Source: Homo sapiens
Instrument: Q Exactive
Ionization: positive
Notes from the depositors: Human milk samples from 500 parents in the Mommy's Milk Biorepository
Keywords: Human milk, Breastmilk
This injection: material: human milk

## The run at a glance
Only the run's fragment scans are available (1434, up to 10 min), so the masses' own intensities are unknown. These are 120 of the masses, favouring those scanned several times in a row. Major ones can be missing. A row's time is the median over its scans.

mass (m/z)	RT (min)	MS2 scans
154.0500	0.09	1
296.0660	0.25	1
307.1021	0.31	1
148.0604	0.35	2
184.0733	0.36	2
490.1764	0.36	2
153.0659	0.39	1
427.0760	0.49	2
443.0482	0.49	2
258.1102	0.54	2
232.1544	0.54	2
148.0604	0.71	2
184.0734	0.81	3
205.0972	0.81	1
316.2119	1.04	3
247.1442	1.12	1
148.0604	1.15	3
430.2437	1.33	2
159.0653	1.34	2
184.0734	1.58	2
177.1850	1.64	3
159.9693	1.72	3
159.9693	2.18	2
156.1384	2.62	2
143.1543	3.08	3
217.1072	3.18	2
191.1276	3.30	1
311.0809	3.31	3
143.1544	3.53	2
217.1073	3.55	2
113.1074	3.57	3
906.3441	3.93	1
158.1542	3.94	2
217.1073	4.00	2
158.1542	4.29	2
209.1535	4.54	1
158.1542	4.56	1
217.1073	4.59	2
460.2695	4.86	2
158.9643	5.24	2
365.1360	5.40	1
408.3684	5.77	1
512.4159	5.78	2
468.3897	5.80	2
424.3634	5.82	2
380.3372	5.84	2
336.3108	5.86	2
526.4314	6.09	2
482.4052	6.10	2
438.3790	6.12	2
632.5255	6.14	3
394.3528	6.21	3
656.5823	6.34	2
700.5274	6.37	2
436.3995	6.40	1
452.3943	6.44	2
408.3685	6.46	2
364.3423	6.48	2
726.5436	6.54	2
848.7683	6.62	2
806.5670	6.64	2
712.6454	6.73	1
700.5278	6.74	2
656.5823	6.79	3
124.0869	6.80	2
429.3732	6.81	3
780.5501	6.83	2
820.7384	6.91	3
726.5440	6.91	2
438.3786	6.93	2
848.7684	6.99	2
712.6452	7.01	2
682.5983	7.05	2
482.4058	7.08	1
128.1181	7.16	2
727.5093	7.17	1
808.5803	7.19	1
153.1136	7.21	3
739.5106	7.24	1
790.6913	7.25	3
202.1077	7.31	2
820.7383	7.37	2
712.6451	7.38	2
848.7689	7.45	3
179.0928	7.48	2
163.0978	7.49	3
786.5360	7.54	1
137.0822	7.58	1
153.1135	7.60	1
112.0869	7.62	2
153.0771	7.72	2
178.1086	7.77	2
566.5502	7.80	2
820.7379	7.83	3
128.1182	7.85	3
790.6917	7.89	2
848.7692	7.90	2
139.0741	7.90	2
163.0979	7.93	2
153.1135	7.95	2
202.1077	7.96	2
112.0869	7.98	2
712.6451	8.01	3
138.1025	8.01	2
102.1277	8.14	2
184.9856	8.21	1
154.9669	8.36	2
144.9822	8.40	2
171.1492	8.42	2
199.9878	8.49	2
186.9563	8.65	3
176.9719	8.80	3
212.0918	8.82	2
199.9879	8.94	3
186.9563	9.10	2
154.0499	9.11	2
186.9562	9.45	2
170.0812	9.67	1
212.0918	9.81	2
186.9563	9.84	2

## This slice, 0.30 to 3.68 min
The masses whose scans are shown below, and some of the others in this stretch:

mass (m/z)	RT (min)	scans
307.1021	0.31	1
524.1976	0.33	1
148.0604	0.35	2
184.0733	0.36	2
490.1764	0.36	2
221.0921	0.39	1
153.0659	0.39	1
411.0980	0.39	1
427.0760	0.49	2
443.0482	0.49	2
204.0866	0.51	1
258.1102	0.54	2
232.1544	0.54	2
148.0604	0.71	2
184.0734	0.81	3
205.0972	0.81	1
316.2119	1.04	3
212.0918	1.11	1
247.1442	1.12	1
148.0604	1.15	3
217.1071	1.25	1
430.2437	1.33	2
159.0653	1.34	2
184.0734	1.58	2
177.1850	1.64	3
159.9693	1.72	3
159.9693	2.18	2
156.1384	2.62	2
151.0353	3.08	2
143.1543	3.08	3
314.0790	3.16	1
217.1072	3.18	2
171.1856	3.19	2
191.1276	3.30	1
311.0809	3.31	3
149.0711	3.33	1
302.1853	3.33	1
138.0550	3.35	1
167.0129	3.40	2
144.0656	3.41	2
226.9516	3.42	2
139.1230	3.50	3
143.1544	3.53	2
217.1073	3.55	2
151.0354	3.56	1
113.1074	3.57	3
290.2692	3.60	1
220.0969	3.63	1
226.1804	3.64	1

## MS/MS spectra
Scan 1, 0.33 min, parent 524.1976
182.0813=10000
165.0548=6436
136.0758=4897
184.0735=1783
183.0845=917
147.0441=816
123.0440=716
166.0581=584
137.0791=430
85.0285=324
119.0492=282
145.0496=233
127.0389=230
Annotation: Assigned ions: 182.0813 C9H12NO3+, 165.0548 C9H9O3+, 147.0441 C9H7O2+, 123.0440 C7H7O2+. Formula only (level 4): ion C21H34NO14+; adduct uncertain.

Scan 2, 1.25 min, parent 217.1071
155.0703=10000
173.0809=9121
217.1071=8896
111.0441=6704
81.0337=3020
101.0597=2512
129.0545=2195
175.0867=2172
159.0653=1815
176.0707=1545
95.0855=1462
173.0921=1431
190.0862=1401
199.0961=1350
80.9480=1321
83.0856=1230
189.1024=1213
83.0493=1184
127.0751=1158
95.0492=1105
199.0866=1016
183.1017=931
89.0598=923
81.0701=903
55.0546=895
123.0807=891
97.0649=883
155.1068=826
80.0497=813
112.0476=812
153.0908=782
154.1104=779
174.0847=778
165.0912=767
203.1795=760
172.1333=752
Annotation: Peaks explained: 173.0809 C8H13O4+, 155.0703 C8H11O3+. Ion formula C10H17O5+; adduct and structure open. (p = 0.94).
Chance of each structure:
Lactone G (AA-DEG), O=C1CCCCC(=O)OCCOCCO1 as [M+H]+, p=22%
6-O-ethenyl 1-O-(2-hydroxyethyl) hexanedioate, C=COC(=O)CCCCC(=O)OCCO as [M+H]+, p=7%
bis(2-hydroxyethyl) hexanedioate, O=C(CCCCC(=O)OCCO)OCCO as [M+H-H2O]+, p=5%
not listed, p=66%

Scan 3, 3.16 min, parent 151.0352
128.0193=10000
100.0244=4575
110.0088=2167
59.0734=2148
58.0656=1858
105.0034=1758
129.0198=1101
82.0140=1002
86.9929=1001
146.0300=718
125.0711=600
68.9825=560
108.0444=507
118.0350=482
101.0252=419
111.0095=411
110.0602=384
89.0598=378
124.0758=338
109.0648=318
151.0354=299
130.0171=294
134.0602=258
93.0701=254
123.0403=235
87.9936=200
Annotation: Reads as magnesium adduct ion (MgC5H7N2O2+). A better scan would help confirm this. (p = 0.77)

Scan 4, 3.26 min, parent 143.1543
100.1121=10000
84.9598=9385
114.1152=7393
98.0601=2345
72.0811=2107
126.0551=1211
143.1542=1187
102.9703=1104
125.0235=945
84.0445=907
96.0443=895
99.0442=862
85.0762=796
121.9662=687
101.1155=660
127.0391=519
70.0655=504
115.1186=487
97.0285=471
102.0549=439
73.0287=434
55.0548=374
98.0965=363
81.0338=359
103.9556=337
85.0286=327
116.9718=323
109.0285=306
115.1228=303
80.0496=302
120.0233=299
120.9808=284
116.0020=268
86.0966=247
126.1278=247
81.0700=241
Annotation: Likely formula C8H18N2 ([M+H]+, ion C8H19N2+). (p = 0.72)

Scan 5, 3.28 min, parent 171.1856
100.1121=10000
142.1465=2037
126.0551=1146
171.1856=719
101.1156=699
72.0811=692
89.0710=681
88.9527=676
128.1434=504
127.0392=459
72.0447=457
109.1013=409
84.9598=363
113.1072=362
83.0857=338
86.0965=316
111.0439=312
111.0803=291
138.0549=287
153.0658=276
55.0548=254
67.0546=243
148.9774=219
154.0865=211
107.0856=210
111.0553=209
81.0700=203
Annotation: Peaks explained: 128.1434 C8H18N+, 100.1121 C6H14N+, 72.0811 C4H10N+. Likely formula C10H22N2 ([M+H]+, ion C10H23N2+). (p = 0.90)

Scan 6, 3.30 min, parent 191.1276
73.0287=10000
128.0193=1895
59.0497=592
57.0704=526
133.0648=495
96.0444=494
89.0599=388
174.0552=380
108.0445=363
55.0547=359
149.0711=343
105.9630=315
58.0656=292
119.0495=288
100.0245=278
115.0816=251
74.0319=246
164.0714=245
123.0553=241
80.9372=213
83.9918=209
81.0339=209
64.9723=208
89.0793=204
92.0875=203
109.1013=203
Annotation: Fragments: 73.0287 C3H5O2+, 59.0497 C3H7O+, 57.0704 C4H9+. Likely formula C9H18O4 ([M+H]+, ion C9H19O4+). (p = 0.80).
Chance of each structure for C9H18O4 [M+H]+:
2-(2-butoxyethoxy)ethyl formate, CCCCOCCOCCOC=O, p=14%
not listed, p=86%

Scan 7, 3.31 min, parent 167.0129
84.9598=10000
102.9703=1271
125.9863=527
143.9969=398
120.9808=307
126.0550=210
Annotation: Reads as inorganic or metal-containing ion. (p = 0.80)

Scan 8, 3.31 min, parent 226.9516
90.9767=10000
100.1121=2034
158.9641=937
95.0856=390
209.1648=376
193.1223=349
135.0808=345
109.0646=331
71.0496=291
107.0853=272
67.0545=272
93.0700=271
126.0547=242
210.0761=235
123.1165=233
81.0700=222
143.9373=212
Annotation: Reads as salt cluster ion. (p = 0.97)

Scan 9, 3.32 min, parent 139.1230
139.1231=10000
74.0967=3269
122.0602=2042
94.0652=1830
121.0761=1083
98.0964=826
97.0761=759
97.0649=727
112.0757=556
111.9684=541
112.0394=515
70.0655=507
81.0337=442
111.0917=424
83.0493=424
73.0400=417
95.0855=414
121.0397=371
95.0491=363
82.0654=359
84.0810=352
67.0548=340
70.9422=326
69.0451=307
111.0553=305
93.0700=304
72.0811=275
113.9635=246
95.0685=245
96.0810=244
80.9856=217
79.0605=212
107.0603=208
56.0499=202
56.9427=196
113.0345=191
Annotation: Neutral losses: C2H4 to 111.0917, C3H6 to 97.0761, C2H7N to 94.0652. Best ion formula, uncertain: C8H15N2+. (p = 0.85)

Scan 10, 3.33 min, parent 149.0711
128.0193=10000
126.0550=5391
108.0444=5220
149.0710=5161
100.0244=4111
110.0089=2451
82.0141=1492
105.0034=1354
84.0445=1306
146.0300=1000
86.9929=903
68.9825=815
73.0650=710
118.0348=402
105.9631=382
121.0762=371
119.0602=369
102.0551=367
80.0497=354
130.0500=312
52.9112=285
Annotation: Assigned ions: 108.0444 C6H6NO+, 84.0445 C4H6NO+. Best ion formula, uncertain: C8H9N2O+. Some main peaks are unassigned, so the spectrum may be mixed.

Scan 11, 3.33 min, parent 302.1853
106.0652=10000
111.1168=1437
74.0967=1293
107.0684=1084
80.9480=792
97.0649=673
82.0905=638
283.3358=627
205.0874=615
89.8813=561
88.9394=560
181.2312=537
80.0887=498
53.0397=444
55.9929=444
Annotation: Fragments with one fitting formula: 111.1168 C8H15+, 106.0652 C7H8N+, 97.0649 C6H9O+, 74.0967 C4H12N+.

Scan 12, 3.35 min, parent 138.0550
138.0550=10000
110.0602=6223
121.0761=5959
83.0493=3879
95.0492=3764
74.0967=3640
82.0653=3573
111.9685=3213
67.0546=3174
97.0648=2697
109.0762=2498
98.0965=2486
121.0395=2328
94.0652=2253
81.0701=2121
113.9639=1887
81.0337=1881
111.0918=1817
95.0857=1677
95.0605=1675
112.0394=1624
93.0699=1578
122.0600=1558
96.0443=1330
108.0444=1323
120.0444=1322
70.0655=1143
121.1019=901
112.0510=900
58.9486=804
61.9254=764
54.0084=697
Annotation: Neutral losses: CO to 110.0602, C2H2O to 96.0443, HNCO to 95.0492, CO2 to 94.0652. Ion formula C7H8NO2+; adduct and structure open.

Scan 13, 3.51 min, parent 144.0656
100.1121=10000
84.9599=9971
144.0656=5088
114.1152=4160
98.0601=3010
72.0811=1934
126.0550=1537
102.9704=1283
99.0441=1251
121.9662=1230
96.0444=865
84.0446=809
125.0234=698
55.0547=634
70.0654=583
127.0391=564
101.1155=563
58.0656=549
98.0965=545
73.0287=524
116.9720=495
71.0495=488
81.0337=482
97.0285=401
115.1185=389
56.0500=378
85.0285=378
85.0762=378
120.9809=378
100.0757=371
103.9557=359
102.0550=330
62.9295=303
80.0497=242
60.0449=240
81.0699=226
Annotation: Neutral losses: H2O to 126.0550, CH3NO to 99.0441, CH2O2 to 98.0601. Ion formula C6H10NO3+; adduct and structure open. A better scan would help confirm this. Some main peaks are unassigned, so the spectrum may be mixed.

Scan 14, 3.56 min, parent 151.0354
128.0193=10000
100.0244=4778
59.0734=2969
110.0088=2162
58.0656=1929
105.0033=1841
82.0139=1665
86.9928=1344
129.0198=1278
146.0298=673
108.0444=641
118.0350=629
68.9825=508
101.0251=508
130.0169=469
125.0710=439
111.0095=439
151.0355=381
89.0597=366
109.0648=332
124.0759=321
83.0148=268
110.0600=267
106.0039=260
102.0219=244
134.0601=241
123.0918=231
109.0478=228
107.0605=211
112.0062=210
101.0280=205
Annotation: Reads as magnesium adduct ion (MgC5H7N2O2+). A better scan would help confirm this. (p = 0.77)

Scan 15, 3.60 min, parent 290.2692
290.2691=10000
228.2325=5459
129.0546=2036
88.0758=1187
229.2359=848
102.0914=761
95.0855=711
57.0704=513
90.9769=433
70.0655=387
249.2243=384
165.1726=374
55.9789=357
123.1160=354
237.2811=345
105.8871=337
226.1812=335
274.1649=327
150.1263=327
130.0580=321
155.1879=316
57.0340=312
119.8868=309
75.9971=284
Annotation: Likely formula C16H35NO3 ([M+H]+, ion C16H36NO3+). A better scan would help confirm this. (p = 0.76)

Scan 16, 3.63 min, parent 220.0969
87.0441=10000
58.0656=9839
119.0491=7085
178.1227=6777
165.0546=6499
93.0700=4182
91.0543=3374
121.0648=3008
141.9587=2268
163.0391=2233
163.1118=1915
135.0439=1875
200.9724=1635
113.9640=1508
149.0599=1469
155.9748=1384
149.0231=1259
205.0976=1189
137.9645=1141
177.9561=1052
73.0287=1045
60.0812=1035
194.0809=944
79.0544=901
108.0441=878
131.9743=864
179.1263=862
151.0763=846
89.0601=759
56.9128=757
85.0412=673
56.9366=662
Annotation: Neutral losses: C5H7NO3 to 91.0543. Best ion formula, uncertain: C12H14NO3+. The call may need more than this one scan. (p = 0.82)

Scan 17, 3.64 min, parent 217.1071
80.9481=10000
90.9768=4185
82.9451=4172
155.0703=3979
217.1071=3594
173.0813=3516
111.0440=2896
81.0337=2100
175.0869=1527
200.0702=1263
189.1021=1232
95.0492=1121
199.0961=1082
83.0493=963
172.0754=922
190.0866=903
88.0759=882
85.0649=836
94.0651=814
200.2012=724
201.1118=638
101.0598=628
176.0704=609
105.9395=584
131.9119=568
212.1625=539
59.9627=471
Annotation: Neutral losses: H2O to 199.0961. Best ion formula, uncertain: C10H17O5+. The call may need more than this one scan. Some main peaks are unassigned, so the spectrum may be mixed.

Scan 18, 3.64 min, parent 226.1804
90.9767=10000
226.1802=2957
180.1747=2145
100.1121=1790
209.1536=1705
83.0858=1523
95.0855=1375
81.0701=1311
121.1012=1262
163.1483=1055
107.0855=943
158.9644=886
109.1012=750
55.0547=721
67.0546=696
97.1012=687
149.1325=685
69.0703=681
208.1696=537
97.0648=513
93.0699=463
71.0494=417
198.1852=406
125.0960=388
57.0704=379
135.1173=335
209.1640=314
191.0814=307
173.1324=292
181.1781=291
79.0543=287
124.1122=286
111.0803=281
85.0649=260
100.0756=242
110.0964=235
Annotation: Neutral losses: NH3 to 209.1536, CH2O2 to 180.1747. Assigned ions: 209.1536 C13H21O2+, 180.1747 C12H22N+, 100.1121 C6H14N+, 83.0858 C6H11+. Best ion formula, uncertain: C13H24NO2+. (p = 0.88)

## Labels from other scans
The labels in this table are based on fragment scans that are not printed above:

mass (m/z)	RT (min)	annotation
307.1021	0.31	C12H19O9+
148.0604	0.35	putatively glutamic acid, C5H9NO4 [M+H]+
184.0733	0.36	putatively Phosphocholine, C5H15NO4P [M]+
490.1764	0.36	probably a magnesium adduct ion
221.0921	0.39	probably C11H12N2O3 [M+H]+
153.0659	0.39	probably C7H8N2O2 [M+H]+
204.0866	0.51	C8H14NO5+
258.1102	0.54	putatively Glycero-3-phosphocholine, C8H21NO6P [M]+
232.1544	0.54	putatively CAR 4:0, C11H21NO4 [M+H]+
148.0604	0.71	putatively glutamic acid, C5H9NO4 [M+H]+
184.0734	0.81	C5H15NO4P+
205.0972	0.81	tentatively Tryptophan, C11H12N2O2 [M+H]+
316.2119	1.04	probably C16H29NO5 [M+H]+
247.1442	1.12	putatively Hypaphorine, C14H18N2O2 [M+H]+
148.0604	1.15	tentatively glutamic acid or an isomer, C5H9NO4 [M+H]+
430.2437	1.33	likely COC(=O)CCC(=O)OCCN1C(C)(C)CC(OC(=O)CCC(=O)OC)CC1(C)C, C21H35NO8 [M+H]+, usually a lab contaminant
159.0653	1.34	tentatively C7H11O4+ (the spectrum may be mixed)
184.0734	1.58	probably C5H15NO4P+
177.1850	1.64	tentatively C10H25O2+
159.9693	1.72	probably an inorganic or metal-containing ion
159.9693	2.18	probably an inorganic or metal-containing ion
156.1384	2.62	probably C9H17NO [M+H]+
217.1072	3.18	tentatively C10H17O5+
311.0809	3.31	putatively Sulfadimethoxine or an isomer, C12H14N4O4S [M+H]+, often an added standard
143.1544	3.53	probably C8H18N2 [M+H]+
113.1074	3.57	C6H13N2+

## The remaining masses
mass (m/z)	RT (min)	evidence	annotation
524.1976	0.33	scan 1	C21H34NO14+
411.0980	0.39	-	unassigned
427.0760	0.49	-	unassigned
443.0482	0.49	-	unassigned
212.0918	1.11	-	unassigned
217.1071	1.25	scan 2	C10H17O5+
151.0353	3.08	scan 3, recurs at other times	probably a magnesium adduct ion (perhaps background, or a peak's tail)
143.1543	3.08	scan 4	probably C8H18N2 [M+H]+
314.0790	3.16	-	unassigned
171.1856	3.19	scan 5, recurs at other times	probably C10H22N2 [M+H]+ (perhaps background, or a peak's tail)
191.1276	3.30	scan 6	probably C9H18O4 [M+H]+
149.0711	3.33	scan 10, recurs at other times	tentatively C8H9N2O+ (the spectrum may be mixed) (perhaps background, or a peak's tail)
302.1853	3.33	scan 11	unassigned
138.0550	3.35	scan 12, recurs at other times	probably C7H8NO2+ (perhaps background, or a peak's tail)
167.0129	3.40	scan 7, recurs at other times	probably an inorganic or metal-containing ion (perhaps background, or a peak's tail)
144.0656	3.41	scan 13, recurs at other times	probably C6H10NO3+ (the spectrum may be mixed) (perhaps background, or a peak's tail)
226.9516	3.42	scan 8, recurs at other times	probably a salt cluster ion (perhaps background, or a peak's tail)
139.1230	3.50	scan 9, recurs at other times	tentatively C8H15N2+ (perhaps background, or a peak's tail)
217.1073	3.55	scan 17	tentatively C10H17O5+ (the spectrum may be mixed)
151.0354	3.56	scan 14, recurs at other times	probably a magnesium adduct ion (perhaps background, or a peak's tail)
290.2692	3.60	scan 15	probably C16H35NO3 [M+H]+
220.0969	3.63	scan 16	tentatively C12H14NO3+
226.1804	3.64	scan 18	tentatively C13H24NO2+